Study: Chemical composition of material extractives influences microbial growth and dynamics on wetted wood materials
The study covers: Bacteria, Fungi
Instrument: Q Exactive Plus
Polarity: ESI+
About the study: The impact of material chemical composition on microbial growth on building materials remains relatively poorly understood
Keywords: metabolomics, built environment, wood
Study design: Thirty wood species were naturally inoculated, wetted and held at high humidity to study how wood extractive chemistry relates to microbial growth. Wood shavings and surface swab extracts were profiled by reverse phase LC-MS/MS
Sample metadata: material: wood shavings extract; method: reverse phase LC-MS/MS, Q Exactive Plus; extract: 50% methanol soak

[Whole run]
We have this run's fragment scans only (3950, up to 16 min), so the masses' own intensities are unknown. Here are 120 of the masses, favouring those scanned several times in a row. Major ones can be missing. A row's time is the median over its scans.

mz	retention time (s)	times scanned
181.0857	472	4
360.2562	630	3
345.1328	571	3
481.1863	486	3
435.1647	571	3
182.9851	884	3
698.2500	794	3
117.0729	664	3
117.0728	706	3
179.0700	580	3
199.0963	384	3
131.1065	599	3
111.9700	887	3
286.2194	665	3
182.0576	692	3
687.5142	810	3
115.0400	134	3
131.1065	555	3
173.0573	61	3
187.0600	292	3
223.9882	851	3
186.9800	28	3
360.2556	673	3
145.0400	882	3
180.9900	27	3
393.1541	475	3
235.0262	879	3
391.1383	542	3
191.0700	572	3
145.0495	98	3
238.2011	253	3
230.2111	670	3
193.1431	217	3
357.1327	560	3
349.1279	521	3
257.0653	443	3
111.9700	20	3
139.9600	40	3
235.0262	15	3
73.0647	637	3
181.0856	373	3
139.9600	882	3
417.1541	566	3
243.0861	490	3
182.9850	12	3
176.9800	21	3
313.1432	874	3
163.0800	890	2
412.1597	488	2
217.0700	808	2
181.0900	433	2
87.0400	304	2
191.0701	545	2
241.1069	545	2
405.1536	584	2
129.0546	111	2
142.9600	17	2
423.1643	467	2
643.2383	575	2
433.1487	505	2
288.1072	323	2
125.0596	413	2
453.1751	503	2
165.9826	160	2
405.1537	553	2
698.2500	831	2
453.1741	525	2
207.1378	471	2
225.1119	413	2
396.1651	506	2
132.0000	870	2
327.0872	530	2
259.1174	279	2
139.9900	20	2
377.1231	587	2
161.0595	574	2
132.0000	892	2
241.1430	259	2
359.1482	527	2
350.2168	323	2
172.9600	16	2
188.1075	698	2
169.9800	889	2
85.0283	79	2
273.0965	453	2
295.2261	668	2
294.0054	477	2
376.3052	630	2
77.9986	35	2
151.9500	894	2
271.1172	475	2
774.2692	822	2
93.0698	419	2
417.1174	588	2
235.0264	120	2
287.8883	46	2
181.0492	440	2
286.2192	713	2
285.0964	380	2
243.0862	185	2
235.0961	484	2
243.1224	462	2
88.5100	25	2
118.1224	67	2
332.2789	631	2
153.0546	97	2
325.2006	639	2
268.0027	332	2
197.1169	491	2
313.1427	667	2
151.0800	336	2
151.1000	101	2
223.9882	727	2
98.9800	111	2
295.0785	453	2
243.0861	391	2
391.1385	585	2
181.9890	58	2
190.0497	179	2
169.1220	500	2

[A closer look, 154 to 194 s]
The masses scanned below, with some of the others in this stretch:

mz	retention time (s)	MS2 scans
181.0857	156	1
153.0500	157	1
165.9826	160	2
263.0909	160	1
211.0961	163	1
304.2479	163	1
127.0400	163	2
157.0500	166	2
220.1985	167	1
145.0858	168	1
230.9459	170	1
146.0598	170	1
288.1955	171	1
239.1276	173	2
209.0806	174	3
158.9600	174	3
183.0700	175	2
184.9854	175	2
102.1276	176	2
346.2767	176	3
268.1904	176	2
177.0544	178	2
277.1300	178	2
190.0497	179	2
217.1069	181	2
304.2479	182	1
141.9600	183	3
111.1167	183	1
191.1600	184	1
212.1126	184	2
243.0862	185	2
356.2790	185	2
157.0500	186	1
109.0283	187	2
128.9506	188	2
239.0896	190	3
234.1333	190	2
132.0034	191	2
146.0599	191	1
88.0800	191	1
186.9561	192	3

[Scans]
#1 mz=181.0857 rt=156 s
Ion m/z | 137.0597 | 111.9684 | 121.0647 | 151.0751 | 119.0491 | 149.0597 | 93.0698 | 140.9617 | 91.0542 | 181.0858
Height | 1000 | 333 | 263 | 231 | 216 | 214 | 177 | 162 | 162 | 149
The ion is C10H13O3+.
Candidates for C10H12O3 [M+H]+, with the chance of each:
  Coniferyl alcohol, COc1cc(C=CCO)ccc1O: 11%
  none of these: 89%
Fragment ions:
  m/z 91.0542 C7H7+ (C3H6O3 lost)
  m/z 93.0698 C7H9+ (C3H4O3 lost)
  m/z 119.0491 C8H7O+ (C2H6O2 lost)
  m/z 121.0647 C8H9O+ (C2H4O2 lost)
  m/z 137.0597 C8H9O2+ (C2H4O lost)
  m/z 149.0597 C9H9O2+ (CH4O lost)
  m/z 151.0751 C9H11O2+ (CH2O lost)
  m/z 181.0858 C10H13O3+ precursor

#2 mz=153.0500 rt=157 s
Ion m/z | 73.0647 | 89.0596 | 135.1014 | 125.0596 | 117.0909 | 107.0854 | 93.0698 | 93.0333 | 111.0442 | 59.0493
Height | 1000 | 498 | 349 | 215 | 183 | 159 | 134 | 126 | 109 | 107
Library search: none. Formula: undetermined.

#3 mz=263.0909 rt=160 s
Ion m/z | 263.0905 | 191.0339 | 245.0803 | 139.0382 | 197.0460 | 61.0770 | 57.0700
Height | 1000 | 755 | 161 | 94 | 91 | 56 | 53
Likely formula C14H14O5 ([M+H]+, ion C14H15O5+).
Candidates for C14H14O5 [M+H]+, with the chance of each:
  Khellactone, CC1(C)Oc2ccc3ccc(=O)oc3c2C(O)C1O: 26%
  Rutaretin, CC(C)(O)C1Cc2cc3ccc(=O)oc3c(O)c2O1: 11%
  CC1(C)Oc2ccc3c(=O)ccoc3c2C(O)C1O: 9%
  Smyrindiol, CC(C)(O)C1Oc2cc3oc(=O)ccc3cc2C1O: 5%
  CC1(C)Oc2cc3oc(=O)ccc3cc2C(O)C1O: 3%
  none of these: 46%
Fragment ions:
  m/z 57.0700 C4H9+
  m/z 139.0382 C7H7O3+
  m/z 191.0339 C10H7O4+ (C4H8O lost)
  m/z 245.0803 C14H13O4+ (H2O lost)
  m/z 263.0905 C14H15O5+ precursor

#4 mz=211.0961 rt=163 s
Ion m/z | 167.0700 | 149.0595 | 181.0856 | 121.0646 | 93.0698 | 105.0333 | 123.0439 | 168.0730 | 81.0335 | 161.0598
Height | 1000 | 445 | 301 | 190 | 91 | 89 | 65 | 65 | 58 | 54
The ion is C11H15O4+.
Fragment ions:
  m/z 81.0335 C5H5O+
  m/z 93.0698 C7H9+
  m/z 105.0333 C7H5O+
  m/z 121.0646 C8H9O+ (C3H6O3 lost)
  m/z 123.0439 C7H7O2+ (C4H8O2 lost)
  m/z 149.0595 C9H9O2+ (C2H6O2 lost)
  m/z 161.0598 C10H9O2+
  m/z 167.0700 C9H11O3+ (C2H4O lost)
  m/z 181.0856 C10H13O3+ (CH2O lost)

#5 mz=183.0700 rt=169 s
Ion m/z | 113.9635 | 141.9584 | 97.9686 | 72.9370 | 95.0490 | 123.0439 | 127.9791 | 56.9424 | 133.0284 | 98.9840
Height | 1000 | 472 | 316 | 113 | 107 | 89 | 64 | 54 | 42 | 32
Probably not a sample metabolite as such: iron adduct ion, FeC8H17N+.

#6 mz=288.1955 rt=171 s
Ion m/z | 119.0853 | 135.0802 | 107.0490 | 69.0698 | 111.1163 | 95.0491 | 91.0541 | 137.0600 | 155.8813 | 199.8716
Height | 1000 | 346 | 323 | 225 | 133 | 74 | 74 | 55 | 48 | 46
Likely formula C18H22O2 ([M+NH4]+, ion C18H26NO2+). Likely class: Benzene and substituted derivatives.
Candidates for C18H22O2 [M+NH4]+, with the chance of each:
  Dicumyl peroxide, CC(C)(OOC(C)(C)c1ccccc1)c1ccccc1: 10%
  none of these: 90%
Fragment ions:
  m/z 69.0698 C5H9+
  m/z 91.0541 C7H7+
  m/z 95.0491 C6H7O+
  m/z 107.0490 C7H7O+
  m/z 111.1163 C8H15+
  m/z 119.0853 C9H11+
  m/z 135.0802 C9H11O+
  m/z 137.0600 C8H9O2+

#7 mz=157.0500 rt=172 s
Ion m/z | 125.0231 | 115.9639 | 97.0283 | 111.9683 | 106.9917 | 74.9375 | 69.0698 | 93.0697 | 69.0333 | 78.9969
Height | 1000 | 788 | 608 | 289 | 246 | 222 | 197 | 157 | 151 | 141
Likely formula C7H8O4 ([M+H]+, ion C7H9O4+).
Fragment ions:
  m/z 69.0333 C4H5O+ (C3H4O3 lost)
  m/z 69.0698 C5H9+ (C2O4 lost)
  m/z 97.0283 C5H5O2+ (C2H4O2 lost)
  m/z 125.0231 C6H5O3+ (CH4O lost)

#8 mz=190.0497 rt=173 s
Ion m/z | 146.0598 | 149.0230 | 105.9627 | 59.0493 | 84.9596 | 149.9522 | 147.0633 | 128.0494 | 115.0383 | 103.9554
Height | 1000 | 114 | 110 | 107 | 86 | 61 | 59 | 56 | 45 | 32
Likely formula C10H7NO3 ([M+H]+, ion C10H8NO3+).
Fragment ions:
  m/z 128.0494 C9H6N+ (CH2O3 lost)
  m/z 146.0598 C9H8NO+ (CO2 lost)
  m/z 149.0230 C8H5O3+ (C2H3N lost)

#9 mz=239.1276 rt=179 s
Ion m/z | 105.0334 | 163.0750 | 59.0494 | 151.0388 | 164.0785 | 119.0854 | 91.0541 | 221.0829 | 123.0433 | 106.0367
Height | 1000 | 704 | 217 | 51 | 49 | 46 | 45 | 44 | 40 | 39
Likely formula C13H18O4 ([M+H]+, ion C13H19O4+).
Candidates for C13H18O4 [M+H]+, with the chance of each:
  2-[2-(2-methoxyethoxy)ethoxy]-1-phenylethanone, COCCOCCOCC(=O)c1ccccc1: 14%
  1-(2-hydroxypropoxy)propan-2-yl benzoate, CC(O)COCC(C)OC(=O)c1ccccc1: 9%
  none of these: 77%
Fragment ions:
  m/z 59.0494 C3H7O+
  m/z 91.0541 C7H7+
  m/z 105.0334 C7H5O+
  m/z 119.0854 C9H11+
  m/z 123.0433 C7H7O2+
  m/z 151.0388 C8H7O3+ (C5H12O lost)
  m/z 163.0750 C10H11O2+ (C3H8O2 lost)

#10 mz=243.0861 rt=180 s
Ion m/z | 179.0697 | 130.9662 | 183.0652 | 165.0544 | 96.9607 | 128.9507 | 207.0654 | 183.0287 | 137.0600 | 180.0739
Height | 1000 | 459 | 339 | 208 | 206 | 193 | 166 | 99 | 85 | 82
Likely formula C11H14O6 ([M+H]+, ion C11H15O6+).
Fragment ions:
  m/z 137.0600 C8H9O2+
  m/z 165.0544 C9H9O3+ (C2H6O3 lost)
  m/z 179.0697 C10H11O3+ (CH2O2 + H2O lost)
  m/z 183.0287 C8H7O5+ (C3H8O lost)
  m/z 183.0652 C9H11O4+ (C2H4O2 lost)
  m/z 207.0654 C11H11O4+ (2 H2O lost)

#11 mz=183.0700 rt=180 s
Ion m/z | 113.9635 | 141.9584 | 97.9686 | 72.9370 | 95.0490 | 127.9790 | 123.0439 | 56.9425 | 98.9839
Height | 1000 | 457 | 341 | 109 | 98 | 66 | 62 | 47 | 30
Probably not a sample metabolite as such: iron adduct ion, FeC8H17N+.

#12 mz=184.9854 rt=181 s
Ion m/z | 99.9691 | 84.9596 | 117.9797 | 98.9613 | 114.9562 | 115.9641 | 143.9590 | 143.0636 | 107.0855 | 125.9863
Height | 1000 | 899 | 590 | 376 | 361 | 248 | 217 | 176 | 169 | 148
Reads as inorganic or metal-containing ion.

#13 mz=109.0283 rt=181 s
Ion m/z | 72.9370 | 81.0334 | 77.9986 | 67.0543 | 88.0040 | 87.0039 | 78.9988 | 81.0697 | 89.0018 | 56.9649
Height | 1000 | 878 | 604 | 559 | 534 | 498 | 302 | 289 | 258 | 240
The ion is C6H5O2+. Much of the strong signal is not assigned to this ion.

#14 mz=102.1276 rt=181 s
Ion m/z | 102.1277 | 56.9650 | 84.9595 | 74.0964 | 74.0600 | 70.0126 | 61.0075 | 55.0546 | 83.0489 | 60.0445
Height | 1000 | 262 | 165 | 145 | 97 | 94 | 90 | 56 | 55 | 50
The ion is C6H16N+.

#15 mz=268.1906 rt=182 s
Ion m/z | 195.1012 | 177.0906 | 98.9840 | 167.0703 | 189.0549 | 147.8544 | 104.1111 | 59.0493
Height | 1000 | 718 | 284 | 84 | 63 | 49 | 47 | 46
The ion is C15H26NO3+. Much of the strong signal is not assigned to this ion.

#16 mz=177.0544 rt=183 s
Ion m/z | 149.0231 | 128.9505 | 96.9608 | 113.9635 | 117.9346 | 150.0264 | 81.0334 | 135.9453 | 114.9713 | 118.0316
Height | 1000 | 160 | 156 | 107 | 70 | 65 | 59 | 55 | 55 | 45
[M+H-H2O]+ of C10H10O4; best candidate, uncertain: Monoethyl phthalate, CCOC(=O)c1ccccc1C(=O)O.
Candidates for C10H10O4 [M+H-H2O]+, with the chance of each:
  Monoethyl phthalate, CCOC(=O)c1ccccc1C(=O)O: 52%
  none of these: 48%
Fragment ions:
  m/z 81.0334 C5H5O+ (C5H4O2 lost)
  m/z 149.0231 C8H5O3+ (C2H4 lost)

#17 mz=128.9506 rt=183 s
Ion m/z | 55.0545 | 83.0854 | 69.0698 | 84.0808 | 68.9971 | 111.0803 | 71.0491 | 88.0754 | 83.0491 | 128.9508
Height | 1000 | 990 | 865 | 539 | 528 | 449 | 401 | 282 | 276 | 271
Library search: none. Formula: undetermined.

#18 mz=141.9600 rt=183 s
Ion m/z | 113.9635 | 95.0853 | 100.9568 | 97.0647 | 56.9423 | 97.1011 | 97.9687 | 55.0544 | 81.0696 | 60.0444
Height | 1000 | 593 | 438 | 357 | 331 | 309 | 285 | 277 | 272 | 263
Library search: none. Formula: undetermined.

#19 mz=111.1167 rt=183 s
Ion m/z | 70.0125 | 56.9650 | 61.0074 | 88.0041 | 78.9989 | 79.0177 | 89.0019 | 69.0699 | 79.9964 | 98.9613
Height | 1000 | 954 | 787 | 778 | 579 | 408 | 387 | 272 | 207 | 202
Tentative composition C8H15+. May be an in-source fragment. Much of the strong signal is not assigned to this ion.

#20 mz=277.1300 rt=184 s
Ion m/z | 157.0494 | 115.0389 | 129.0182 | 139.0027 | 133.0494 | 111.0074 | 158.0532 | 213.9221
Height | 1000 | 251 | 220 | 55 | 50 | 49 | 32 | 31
Level 2: Triethyl citrate | C12H20O7 | [M+H]+ | CCOC(=O)CC(O)(CC(=O)OCC)C(=O)OCC Isomers are not excluded.
Fragment ions:
  m/z 111.0074 C5H3O3+
  m/z 115.0389 C5H7O3+
  m/z 129.0182 C5H5O4+
  m/z 133.0494 C5H9O4+
  m/z 157.0494 C7H9O4+

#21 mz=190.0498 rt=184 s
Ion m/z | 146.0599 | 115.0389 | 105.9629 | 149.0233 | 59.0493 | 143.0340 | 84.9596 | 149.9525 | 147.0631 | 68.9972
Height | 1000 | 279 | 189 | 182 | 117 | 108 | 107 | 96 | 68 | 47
Likely formula C10H7NO3 ([M+H]+, ion C10H8NO3+).
Fragment ions:
  m/z 68.9972 C3HO2+
  m/z 146.0599 C9H8NO+ (CO2 lost)
  m/z 149.0233 C8H5O3+ (C2H3N lost)

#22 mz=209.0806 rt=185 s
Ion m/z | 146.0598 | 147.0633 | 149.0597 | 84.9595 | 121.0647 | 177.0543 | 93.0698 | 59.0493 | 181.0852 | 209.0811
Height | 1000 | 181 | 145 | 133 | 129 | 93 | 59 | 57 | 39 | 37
Likely formula C11H12O4 ([M+H]+, ion C11H13O4+). Much of the strong signal is not assigned to this ion.

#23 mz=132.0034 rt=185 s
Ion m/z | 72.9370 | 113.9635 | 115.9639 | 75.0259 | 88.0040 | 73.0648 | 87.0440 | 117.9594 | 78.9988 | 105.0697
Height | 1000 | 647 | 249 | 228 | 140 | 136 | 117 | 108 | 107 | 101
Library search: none. Formula: undetermined.

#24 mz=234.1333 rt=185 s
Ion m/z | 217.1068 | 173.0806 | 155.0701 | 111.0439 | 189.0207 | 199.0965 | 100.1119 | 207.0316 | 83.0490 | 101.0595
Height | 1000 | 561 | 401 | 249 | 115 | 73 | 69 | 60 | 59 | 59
The ion is C10H20NO5+.
Fragment ions:
  m/z 83.0490 C5H7O+
  m/z 101.0595 C5H9O2+
  m/z 111.0439 C6H7O2+
  m/z 155.0701 C8H11O3+
  m/z 173.0806 C8H13O4+ (C2H7NO lost)
  m/z 199.0965 C10H15O4+ (H2O + NH3 lost)
  m/z 217.1068 C10H17O5+ (NH3 lost)

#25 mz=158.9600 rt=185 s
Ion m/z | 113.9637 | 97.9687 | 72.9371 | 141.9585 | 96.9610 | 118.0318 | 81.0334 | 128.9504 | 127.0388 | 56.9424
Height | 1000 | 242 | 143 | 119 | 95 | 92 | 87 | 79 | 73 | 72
Reads as inorganic or metal-containing ion.

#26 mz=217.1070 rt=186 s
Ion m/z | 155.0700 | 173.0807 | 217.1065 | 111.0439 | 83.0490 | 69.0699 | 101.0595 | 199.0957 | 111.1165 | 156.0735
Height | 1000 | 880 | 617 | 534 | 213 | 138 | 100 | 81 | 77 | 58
The ion is C10H17O5+.
Fragment ions:
  m/z 69.0699 C5H9+
  m/z 83.0490 C5H7O+
  m/z 101.0595 C5H9O2+
  m/z 111.0439 C6H7O2+
  m/z 111.1165 C8H15+
  m/z 155.0700 C8H11O3+ (C2H6O2 lost)
  m/z 173.0807 C8H13O4+ (C2H4O lost)
  m/z 199.0957 C10H15O4+ (H2O lost)
  m/z 217.1065 C10H17O5+ precursor

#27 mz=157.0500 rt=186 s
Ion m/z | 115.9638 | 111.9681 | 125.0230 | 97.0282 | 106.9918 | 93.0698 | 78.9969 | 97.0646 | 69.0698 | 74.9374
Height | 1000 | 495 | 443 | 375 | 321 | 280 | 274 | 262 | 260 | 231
Tentative composition C7H9O4+. A better scan would help confirm this. Much of the strong signal is not assigned to this ion.

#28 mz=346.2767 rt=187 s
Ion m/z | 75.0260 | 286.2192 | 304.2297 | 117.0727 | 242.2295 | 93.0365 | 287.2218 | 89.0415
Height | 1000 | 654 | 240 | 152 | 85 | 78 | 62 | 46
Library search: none. Candidate ion formulas, none certain: C19H40NO2S+ 0.35. Mass differences fit C3H6 to 304.2297.

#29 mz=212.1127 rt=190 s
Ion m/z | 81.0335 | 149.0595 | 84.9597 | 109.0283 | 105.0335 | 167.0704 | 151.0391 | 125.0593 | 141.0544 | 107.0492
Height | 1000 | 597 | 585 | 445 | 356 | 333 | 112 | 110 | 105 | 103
[M+NH4]+ of C7H14O6; probably Quebrachitol, COC1C(O)C(O)C(O)C(O)C1O or a near isomer.
Candidates for C7H14O6 [M+NH4]+, with the chance of each:
  Quebrachitol, COC1C(O)C(O)C(O)C(O)C1O: 21%
  5-(hydroperoxymethyl)cyclohexane-1,2,3,5-tetrol, OOCC1(O)CC(O)C(O)C(O)C1: 6%
  none of these: 73%
Fragment ions:
  m/z 81.0335 C5H5O+
  m/z 105.0335 C7H5O+
  m/z 109.0283 C6H5O2+
  m/z 141.0544 C7H9O3+

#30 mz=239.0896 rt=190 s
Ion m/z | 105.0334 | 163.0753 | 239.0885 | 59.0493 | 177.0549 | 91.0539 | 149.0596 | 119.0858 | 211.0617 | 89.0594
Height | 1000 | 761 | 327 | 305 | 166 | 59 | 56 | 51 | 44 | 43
[M+Na]+ of C10H16O5; best candidate, uncertain: Lactone G (AA-DEG), O=C1CCCCC(=O)OCCOCCO1. This ion alone may not settle the call.
Fragment ions:
  m/z 59.0493 C3H7O+
  m/z 89.0594 C4H9O2+
  m/z 91.0539 C7H7+
  m/z 105.0334 C7H5O+
  m/z 119.0858 C9H11+
  m/z 149.0596 C9H9O2+
  m/z 163.0753 C10H11O2+
  m/z 239.0885 C10H16NaO5+ precursor

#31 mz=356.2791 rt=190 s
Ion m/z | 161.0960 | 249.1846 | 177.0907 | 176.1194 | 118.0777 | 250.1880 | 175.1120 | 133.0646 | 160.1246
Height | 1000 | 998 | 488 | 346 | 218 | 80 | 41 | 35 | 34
[M+NH4]+ of C20H34O4; best candidate, uncertain: 1,4-bis(2-tert-butylperoxypropan-2-yl)benzene, CC(C)(C)OOC(C)(C)c1ccc(C(C)(C)OOC(C)(C)C)cc1.
Candidates for C20H34O4 [M+NH4]+, with the chance of each:
  1,4-bis(2-tert-butylperoxypropan-2-yl)benzene, CC(C)(C)OOC(C)(C)c1ccc(C(C)(C)OOC(C)(C)C)cc1: 57%
  none of these: 43%
Fragment ions:
  m/z 161.0960 C11H13O+
  m/z 175.1120 C12H15O+
  m/z 177.0907 C11H13O2+

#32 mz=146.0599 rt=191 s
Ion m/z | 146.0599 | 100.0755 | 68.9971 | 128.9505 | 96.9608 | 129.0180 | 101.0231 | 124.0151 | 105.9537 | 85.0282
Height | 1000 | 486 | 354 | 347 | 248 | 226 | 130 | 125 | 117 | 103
Tentative composition C9H8NO+. Much of the strong signal is not assigned to this ion.

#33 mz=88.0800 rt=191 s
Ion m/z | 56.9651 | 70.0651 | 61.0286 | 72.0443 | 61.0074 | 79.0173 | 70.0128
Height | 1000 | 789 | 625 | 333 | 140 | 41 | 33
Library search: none. Formula: undetermined.

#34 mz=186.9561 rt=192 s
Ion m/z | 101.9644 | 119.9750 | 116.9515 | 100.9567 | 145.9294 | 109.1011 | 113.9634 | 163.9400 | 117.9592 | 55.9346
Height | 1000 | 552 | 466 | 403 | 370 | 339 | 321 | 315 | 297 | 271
Reads as inorganic or metal-containing ion.

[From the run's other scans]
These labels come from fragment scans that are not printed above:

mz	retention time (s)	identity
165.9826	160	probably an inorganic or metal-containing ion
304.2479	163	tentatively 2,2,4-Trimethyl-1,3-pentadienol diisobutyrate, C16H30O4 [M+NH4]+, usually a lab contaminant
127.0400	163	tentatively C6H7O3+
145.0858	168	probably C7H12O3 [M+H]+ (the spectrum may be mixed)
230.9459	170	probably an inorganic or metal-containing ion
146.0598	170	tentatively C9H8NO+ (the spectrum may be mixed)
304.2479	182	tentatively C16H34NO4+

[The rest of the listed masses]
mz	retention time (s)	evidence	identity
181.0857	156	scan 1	C10H13O3+
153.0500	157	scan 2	not assigned
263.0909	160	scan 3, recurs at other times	probably C14H14O5 [M+H]+ (perhaps background, or a peak's tail)
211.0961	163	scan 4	C11H15O4+
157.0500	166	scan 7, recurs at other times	probably C7H8O4 [M+H]+ (perhaps background, or a peak's tail)
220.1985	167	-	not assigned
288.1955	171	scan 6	probably C18H22O2 [M+NH4]+
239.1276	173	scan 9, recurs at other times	probably C13H18O4 [M+H]+ (perhaps background, or a peak's tail)
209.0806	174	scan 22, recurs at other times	probably C11H12O4 [M+H]+ (the spectrum may be mixed) (perhaps background, or a peak's tail)
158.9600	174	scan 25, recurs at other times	probably an inorganic or metal-containing ion (perhaps background, or a peak's tail)
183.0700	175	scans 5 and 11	probably an iron adduct ion
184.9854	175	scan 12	probably an inorganic or metal-containing ion
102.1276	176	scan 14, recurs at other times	probably C6H16N+ (perhaps background, or a peak's tail)
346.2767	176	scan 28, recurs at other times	not assigned (perhaps background, or a peak's tail)
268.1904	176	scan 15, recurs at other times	probably C15H26NO3+ (the spectrum may be mixed) (perhaps background, or a peak's tail)
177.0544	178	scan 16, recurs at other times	tentatively Monoethyl phthalate, C10H10O4 [M+H-H2O]+, usually a lab contaminant (perhaps background, or a peak's tail)
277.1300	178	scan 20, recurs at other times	putatively Triethyl citrate, C12H20O7 [M+H]+, usually a lab contaminant (perhaps background, or a peak's tail)
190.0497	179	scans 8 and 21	probably C10H7NO3 [M+H]+
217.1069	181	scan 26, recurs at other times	C10H17O5+ (perhaps background, or a peak's tail)
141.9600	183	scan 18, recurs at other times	not assigned (perhaps background, or a peak's tail)
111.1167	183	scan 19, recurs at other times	tentatively C8H15+ (the spectrum may be mixed) (perhaps background, or a peak's tail)
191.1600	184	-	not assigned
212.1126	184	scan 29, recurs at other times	likely Quebrachitol or an isomer, C7H14O6 [M+NH4]+ (perhaps background, or a peak's tail)
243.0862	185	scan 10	probably C11H14O6 [M+H]+
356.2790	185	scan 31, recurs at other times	tentatively 1,4-bis(2-tert-butylperoxypropan-2-yl)benzene, C20H34O4 [M+NH4]+, usually a lab contaminant (perhaps background, or a peak's tail)
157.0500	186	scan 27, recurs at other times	tentatively C7H9O4+ (the spectrum may be mixed) (perhaps background, or a peak's tail)
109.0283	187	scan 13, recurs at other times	probably C6H5O2+ (the spectrum may be mixed) (perhaps background, or a peak's tail)
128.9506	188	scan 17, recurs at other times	not assigned (perhaps background, or a peak's tail)
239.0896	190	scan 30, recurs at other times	tentatively Lactone G (AA-DEG), C10H16O5 [M+Na]+, usually a lab contaminant (perhaps background, or a peak's tail)
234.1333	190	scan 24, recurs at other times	C10H20NO5+ (perhaps background, or a peak's tail)
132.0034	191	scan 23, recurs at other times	not assigned (perhaps background, or a peak's tail)
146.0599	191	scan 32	tentatively C9H8NO+ (the spectrum may be mixed)
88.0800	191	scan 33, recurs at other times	not assigned (perhaps background, or a peak's tail)
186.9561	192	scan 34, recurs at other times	probably an inorganic or metal-containing ion (perhaps background, or a peak's tail)